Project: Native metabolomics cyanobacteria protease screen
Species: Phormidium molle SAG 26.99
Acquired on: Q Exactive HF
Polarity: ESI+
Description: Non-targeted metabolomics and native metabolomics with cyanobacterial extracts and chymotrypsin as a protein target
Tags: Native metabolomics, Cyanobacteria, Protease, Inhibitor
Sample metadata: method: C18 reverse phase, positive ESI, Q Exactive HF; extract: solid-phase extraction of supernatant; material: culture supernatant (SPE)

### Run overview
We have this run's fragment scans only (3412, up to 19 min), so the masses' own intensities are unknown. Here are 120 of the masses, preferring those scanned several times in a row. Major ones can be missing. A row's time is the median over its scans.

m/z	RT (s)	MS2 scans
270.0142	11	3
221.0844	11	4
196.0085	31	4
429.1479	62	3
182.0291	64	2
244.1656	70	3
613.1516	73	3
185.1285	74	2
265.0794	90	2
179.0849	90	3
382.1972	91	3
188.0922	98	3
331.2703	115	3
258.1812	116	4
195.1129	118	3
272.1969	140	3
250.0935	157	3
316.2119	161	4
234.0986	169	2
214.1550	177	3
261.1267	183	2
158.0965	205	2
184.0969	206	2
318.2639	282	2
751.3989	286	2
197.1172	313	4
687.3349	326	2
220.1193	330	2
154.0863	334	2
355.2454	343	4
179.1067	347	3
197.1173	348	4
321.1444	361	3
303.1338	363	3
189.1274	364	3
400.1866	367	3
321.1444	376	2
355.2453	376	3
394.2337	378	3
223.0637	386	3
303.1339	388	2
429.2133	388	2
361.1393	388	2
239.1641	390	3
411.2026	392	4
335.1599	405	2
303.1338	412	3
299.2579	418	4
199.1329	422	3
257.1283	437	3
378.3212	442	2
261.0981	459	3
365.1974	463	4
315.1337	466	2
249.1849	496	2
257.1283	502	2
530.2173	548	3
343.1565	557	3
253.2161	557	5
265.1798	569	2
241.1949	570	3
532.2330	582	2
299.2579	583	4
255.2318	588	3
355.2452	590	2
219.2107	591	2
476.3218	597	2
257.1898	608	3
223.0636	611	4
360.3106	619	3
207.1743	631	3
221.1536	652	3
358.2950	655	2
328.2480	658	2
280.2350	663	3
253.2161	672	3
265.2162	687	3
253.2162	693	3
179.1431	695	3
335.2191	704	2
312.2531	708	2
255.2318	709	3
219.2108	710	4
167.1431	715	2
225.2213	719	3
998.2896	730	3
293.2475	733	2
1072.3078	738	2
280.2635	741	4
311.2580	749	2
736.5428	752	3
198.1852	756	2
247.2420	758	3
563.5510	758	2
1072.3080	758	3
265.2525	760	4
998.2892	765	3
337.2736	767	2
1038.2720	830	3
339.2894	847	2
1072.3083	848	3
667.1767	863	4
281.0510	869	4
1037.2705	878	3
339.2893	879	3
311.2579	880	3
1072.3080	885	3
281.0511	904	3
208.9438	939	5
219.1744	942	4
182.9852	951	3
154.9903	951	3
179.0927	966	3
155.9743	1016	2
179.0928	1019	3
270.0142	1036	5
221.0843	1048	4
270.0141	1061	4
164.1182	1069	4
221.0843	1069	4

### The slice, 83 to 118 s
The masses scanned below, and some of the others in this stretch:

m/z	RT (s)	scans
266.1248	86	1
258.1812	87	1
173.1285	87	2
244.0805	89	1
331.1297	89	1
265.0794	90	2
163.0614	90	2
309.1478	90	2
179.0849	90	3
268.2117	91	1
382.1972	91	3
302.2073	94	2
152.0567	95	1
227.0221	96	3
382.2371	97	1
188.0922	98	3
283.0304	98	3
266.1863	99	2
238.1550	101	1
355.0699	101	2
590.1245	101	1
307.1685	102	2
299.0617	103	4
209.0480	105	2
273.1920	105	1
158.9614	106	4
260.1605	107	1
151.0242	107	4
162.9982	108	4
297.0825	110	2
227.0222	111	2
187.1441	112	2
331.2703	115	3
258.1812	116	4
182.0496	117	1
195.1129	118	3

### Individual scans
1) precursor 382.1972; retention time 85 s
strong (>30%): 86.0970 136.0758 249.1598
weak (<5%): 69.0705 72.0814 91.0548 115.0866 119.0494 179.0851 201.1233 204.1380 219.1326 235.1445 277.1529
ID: Likely formula C18H27N3O6 ([M+H]+, ion C18H28N3O6+). Estimated probability 0.98. Likely class: Polypeptides.
Annotated peaks:
m/z 86.0970 C5H12N+
m/z 136.0758 C8H10NO+
m/z 249.1598 C14H21N2O2+

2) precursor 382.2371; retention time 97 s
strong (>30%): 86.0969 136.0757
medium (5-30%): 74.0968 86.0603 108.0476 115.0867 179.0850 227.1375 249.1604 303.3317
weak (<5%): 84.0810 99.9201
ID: Fragments with one fitting formula: 136.0757 C8H10NO+, 115.0867 C5H11N2O+, 86.0969 C5H12N+, 86.0603 C4H8NO+, 74.0968 C4H12N+. No formula scored well. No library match.

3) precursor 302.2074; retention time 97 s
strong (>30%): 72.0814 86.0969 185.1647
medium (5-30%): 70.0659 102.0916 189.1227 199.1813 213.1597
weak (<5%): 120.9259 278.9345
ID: [M+H]+ of C14H27N3O4; a weak lead is Ile-Val-Ala, CCC(C)C(N)C(=O)NC(C(=O)NC(C)C(=O)O)C(C)C or something close to it. Estimated probability 0.51. Likely class: Polypeptides.
Annotated peaks:
m/z 70.0659 C4H8N+
m/z 72.0814 C4H10N+
m/z 86.0969 C5H12N+
m/z 102.0916 C5H12NO+
m/z 185.1647 C10H21N2O+
m/z 199.1813 C11H23N2O+
m/z 213.1597 C11H21N2O2+ (loss of C3H7NO2)
Ranked candidates for C14H27N3O4 [M+H]+:
Ile-Val-Ala, CCC(C)C(N)C(=O)NC(C(=O)NC(C)C(=O)O)C(C)C 0.24
Val-Ile-Ala, CCC(C)C(NC(=O)C(N)C(C)C)C(=O)NC(C)C(=O)O 0.04
Leu-Val-Ala, CC(C)CC(N)C(=O)NC(C(=O)NC(C)C(=O)O)C(C)C 0.03
something else 0.69

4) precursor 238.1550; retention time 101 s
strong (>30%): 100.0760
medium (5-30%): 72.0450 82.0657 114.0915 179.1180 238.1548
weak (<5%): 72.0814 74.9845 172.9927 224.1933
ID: Likely formula C12H19N3O2 ([M+H]+, ion C12H20N3O2+). Estimated probability 0.86.
Annotated peaks:
m/z 72.0450 C3H6NO+
m/z 82.0657 C5H8N+
m/z 100.0760 C5H10NO+
m/z 114.0915 C6H12NO+
m/z 179.1180 C10H15N2O+ (loss of C2H5NO)
m/z 238.1548 C12H20N3O2+ (precursor)

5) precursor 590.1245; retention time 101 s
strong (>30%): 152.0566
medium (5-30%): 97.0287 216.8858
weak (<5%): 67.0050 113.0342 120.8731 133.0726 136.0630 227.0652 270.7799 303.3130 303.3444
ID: Likely formula C19H24N7O13P ([M+H]+, ion C19H25N7O13P+). Estimated probability 0.86.
Annotated peaks:
m/z 97.0287 C5H5O2+
Ranked candidates for C19H24N7O13P [M+H]+:
Nc1nc2c(ncn2C2OC(CO)C(OP(=O)(O)OCC3OC(n4ccc(=O)[nH]c4=O)C(O)C3O)C2O)c(=O)[nH]1 0.12
N=c1nc(O)c2ncn(C3OC(COP(=O)(O)OC4C(O)C(CO)OC4n4ccc(O)nc4=O)C(O)C3O)c2[nH]1 0.10
Nc1nc2c(ncn2C2OC(COP(=O)(O)OC3C(CO)OC(n4ccc(=O)[nH]c4=O)C3O)C(O)C2O)c(=O)[nH]1 0.04
something else 0.74

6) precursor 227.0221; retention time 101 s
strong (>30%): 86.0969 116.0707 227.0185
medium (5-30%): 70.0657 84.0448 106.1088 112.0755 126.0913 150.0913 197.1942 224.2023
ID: Likely inorganic or metal-containing ion. A better scan would help confirm this. Estimated probability 0.78.

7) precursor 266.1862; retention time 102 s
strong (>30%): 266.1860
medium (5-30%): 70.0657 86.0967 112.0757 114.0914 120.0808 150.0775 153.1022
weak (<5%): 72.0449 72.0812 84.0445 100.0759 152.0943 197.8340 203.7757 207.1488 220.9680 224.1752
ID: Mass differences fit C2H2O to 224.1752. Candidate ion formulas, none certain: C14H24N3O2+ 0.79. If right, neutral C14H23N3O2, [M+H]+. Assuming C14H24N3O2+: peaks explained: 207.1488 C12H19N2O+, 153.1022 C8H13N2O+, 120.0808 C8H10N+, 114.0914 C6H12NO+, 112.0757 C6H10NO+, 100.0759 C5H10NO+, 86.0967 C5H12N+, 84.0445 C4H6NO+, 72.0812 C4H10N+, 72.0449 C3H6NO+, 70.0657 C4H8N+. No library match.

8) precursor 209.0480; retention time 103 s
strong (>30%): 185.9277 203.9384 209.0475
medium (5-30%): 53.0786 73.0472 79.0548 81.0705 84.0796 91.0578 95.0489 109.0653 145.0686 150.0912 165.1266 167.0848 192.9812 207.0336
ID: Likely inorganic or metal-containing ion. Estimated probability 0.80.

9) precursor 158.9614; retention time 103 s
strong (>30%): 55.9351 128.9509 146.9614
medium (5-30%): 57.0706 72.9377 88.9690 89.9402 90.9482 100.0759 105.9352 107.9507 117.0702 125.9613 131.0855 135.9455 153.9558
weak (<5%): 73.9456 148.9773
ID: Likely salt cluster ion. Estimated probability 0.80.

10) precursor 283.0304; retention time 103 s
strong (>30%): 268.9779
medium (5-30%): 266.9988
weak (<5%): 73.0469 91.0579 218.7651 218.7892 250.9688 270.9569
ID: Likely inorganic or metal-containing ion. Estimated probability 0.80.

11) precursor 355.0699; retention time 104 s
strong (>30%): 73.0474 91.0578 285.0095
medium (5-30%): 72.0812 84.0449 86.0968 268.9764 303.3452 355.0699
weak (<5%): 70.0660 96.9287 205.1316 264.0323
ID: Likely siloxane background ion. Estimated probability 0.95.

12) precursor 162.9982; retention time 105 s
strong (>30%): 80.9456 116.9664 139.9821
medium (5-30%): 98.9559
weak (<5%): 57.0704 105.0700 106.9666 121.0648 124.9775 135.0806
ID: Likely inorganic or metal-containing ion. Estimated probability 0.80.

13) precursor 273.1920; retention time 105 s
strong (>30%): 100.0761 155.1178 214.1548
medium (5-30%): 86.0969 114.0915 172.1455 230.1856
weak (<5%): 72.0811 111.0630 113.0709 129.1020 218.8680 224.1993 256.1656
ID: Ion formula probably C12H25N4O3+. Estimated probability 0.79.
Annotated peaks:
m/z 86.0969 C5H12N+
m/z 100.0761 C5H10NO+
m/z 114.0915 C6H12NO+
m/z 129.1020 C6H13N2O+
m/z 155.1178 C8H15N2O+
m/z 172.1455 C8H18N3O+
m/z 214.1548 C10H20N3O2+ (loss of C2H5NO)
m/z 256.1656 C12H22N3O3+ (loss of NH3)

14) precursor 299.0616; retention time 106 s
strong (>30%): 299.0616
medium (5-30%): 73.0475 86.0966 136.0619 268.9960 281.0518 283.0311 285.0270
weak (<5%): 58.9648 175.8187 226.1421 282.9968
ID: Mass differences fit H2O to 281.0518. Fragments with one fitting formula: 136.0619 C5H6N5+, 86.0966 C5H12N+. No formula scored well. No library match.

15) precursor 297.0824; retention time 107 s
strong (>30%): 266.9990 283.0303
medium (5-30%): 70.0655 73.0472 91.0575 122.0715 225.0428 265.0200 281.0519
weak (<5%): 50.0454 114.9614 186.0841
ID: Reads as iron adduct ion (FeC10H25O4S+). Estimated probability 0.68.

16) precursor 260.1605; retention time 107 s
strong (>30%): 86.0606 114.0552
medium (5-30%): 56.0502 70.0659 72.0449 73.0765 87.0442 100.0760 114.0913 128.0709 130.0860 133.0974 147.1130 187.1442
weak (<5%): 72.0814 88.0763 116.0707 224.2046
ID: Likely formula C11H21N3O4 ([M+H]+, ion C11H22N3O4+). Estimated probability 0.84. Likely class: Carboxylic acids and derivatives.
Annotated peaks:
m/z 56.0502 C3H6N+
m/z 70.0659 C4H8N+
m/z 72.0449 C3H6NO+
m/z 72.0814 C4H10N+
m/z 73.0765 C3H9N2+
m/z 86.0606 C4H8NO+
m/z 87.0442 C4H7O2+
m/z 88.0763 C4H10NO+
m/z 100.0760 C5H10NO+
m/z 114.0552 C5H8NO2+
m/z 114.0913 C6H12NO+
m/z 116.0707 C5H10NO2+
m/z 128.0709 C6H10NO2+
m/z 130.0860 C6H12NO2+
m/z 133.0974 C5H13N2O2+
m/z 147.1130 C6H15N2O2+
m/z 187.1442 C9H19N2O2+ (loss of C2H3NO2)
Ranked candidates for C11H21N3O4 [M+H]+:
Hydroxyprolyl-Lysine, NCCCCC(NC(=O)C1CC(O)CN1)C(=O)O 0.17
something else 0.83

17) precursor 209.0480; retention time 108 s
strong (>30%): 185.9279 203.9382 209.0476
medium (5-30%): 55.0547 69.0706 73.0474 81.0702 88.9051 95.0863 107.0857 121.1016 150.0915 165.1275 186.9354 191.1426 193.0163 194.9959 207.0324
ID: Likely inorganic or metal-containing ion. Estimated probability 0.80.

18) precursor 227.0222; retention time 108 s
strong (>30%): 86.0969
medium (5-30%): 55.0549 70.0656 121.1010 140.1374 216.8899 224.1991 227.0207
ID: Likely inorganic or metal-containing ion. A better scan would help confirm this. Estimated probability 0.78.

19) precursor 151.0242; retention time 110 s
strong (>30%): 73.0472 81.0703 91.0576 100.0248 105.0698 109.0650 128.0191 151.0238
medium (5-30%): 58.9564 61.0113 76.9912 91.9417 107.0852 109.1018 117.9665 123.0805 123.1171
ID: No formula scored well. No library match.

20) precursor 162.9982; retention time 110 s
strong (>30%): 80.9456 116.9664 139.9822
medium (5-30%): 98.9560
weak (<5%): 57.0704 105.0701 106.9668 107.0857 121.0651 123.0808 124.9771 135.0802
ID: Likely inorganic or metal-containing ion. Estimated probability 0.80.

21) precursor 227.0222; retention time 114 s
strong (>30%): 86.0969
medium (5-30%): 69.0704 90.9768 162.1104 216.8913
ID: Likely inorganic or metal-containing ion. A better scan would help confirm this. Estimated probability 0.78.

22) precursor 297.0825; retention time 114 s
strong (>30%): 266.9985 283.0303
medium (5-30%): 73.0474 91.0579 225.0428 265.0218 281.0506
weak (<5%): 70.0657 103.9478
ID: Reads as iron adduct ion (FeC10H25O4S+). Estimated probability 0.68.

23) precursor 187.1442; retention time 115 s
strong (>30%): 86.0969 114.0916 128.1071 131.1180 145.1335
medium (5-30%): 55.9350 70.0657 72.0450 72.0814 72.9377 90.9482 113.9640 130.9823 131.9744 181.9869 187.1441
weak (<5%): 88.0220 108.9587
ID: Likely formula C9H18N2O2 ([M+H]+, ion C9H19N2O2+). Estimated probability 0.95. Likely class: Carboxylic acids and derivatives.
Annotated peaks:
m/z 70.0657 C4H8N+
m/z 72.0450 C3H6NO+
m/z 72.0814 C4H10N+
m/z 86.0969 C5H12N+
m/z 114.0916 C6H12NO+ (loss of C3H7NO)
m/z 128.1071 C7H14NO+ (loss of C2H5NO)
m/z 131.1180 C6H15N2O+ (loss of C3H4O)
m/z 145.1335 C7H17N2O+ (loss of C2H2O)
m/z 187.1441 C9H19N2O2+ (precursor)
Ranked candidates for C9H18N2O2 [M+H]+:
N-(4-acetamidobutyl)propanamide, CCC(=O)NCCCCNC(C)=O (in silico) 0.07
N-(5-acetamidopentyl)acetamide, CC(=O)NCCCCCNC(C)=O 0.07
something else 0.86

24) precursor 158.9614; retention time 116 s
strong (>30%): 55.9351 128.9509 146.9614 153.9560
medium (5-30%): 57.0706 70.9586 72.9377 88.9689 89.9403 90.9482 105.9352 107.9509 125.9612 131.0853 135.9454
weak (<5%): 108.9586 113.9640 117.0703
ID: Likely salt cluster ion. Estimated probability 0.80.

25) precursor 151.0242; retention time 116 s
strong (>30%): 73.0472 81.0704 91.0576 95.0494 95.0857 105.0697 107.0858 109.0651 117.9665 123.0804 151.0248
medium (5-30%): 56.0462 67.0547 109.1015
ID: No formula scored well. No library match.

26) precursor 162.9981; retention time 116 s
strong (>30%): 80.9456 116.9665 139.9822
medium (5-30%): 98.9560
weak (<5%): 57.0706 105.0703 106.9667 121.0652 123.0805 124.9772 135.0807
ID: Likely inorganic or metal-containing ion. Estimated probability 0.80.

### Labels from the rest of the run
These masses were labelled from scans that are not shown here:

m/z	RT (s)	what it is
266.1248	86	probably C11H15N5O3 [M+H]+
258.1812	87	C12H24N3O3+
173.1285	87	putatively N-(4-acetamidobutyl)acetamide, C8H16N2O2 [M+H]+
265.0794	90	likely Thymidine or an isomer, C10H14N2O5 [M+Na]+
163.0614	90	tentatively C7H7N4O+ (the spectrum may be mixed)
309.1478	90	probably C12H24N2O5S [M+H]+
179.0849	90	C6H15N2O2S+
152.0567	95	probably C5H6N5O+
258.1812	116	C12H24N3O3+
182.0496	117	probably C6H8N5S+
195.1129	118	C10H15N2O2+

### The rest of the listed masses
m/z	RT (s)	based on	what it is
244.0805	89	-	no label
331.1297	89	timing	probably [M+Na]+ of the molecule that gives 309.1478 (C12H24N2O5S)
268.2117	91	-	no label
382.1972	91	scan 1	probably C18H27N3O6 [M+H]+
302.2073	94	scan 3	tentatively Ile-Val-Ala or an isomer, C14H27N3O4 [M+H]+
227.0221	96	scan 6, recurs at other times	probably an inorganic or metal-containing ion (perhaps background, or a peak's tail)
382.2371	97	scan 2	no label
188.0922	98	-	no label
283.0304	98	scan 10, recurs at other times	probably an inorganic or metal-containing ion (perhaps background, or a peak's tail)
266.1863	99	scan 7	no label
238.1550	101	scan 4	probably C12H19N3O2 [M+H]+
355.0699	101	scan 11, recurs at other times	probably a siloxane background ion (perhaps background, or a peak's tail)
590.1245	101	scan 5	probably C19H24N7O13P [M+H]+
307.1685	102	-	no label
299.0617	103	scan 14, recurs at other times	no label (perhaps background, or a peak's tail)
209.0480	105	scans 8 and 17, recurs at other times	probably an inorganic or metal-containing ion (perhaps background, or a peak's tail)
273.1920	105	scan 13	tentatively C12H25N4O3+
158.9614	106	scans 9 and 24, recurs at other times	probably a salt cluster ion (perhaps background, or a peak's tail)
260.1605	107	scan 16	probably C11H21N3O4 [M+H]+
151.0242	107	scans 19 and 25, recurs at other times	no label (perhaps background, or a peak's tail)
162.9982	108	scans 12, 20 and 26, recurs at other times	probably an inorganic or metal-containing ion (perhaps background, or a peak's tail)
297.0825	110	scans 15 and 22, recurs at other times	probably an iron adduct ion (perhaps background, or a peak's tail)
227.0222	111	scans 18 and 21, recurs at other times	probably an inorganic or metal-containing ion (perhaps background, or a peak's tail)
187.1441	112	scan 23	probably C9H18N2O2 [M+H]+
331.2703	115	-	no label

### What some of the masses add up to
- At 90 s, 2 masses probably come from one molecule, C12H24N2O5S: 309.1478 [M+H]+ and 331.1297 [M+Na]+.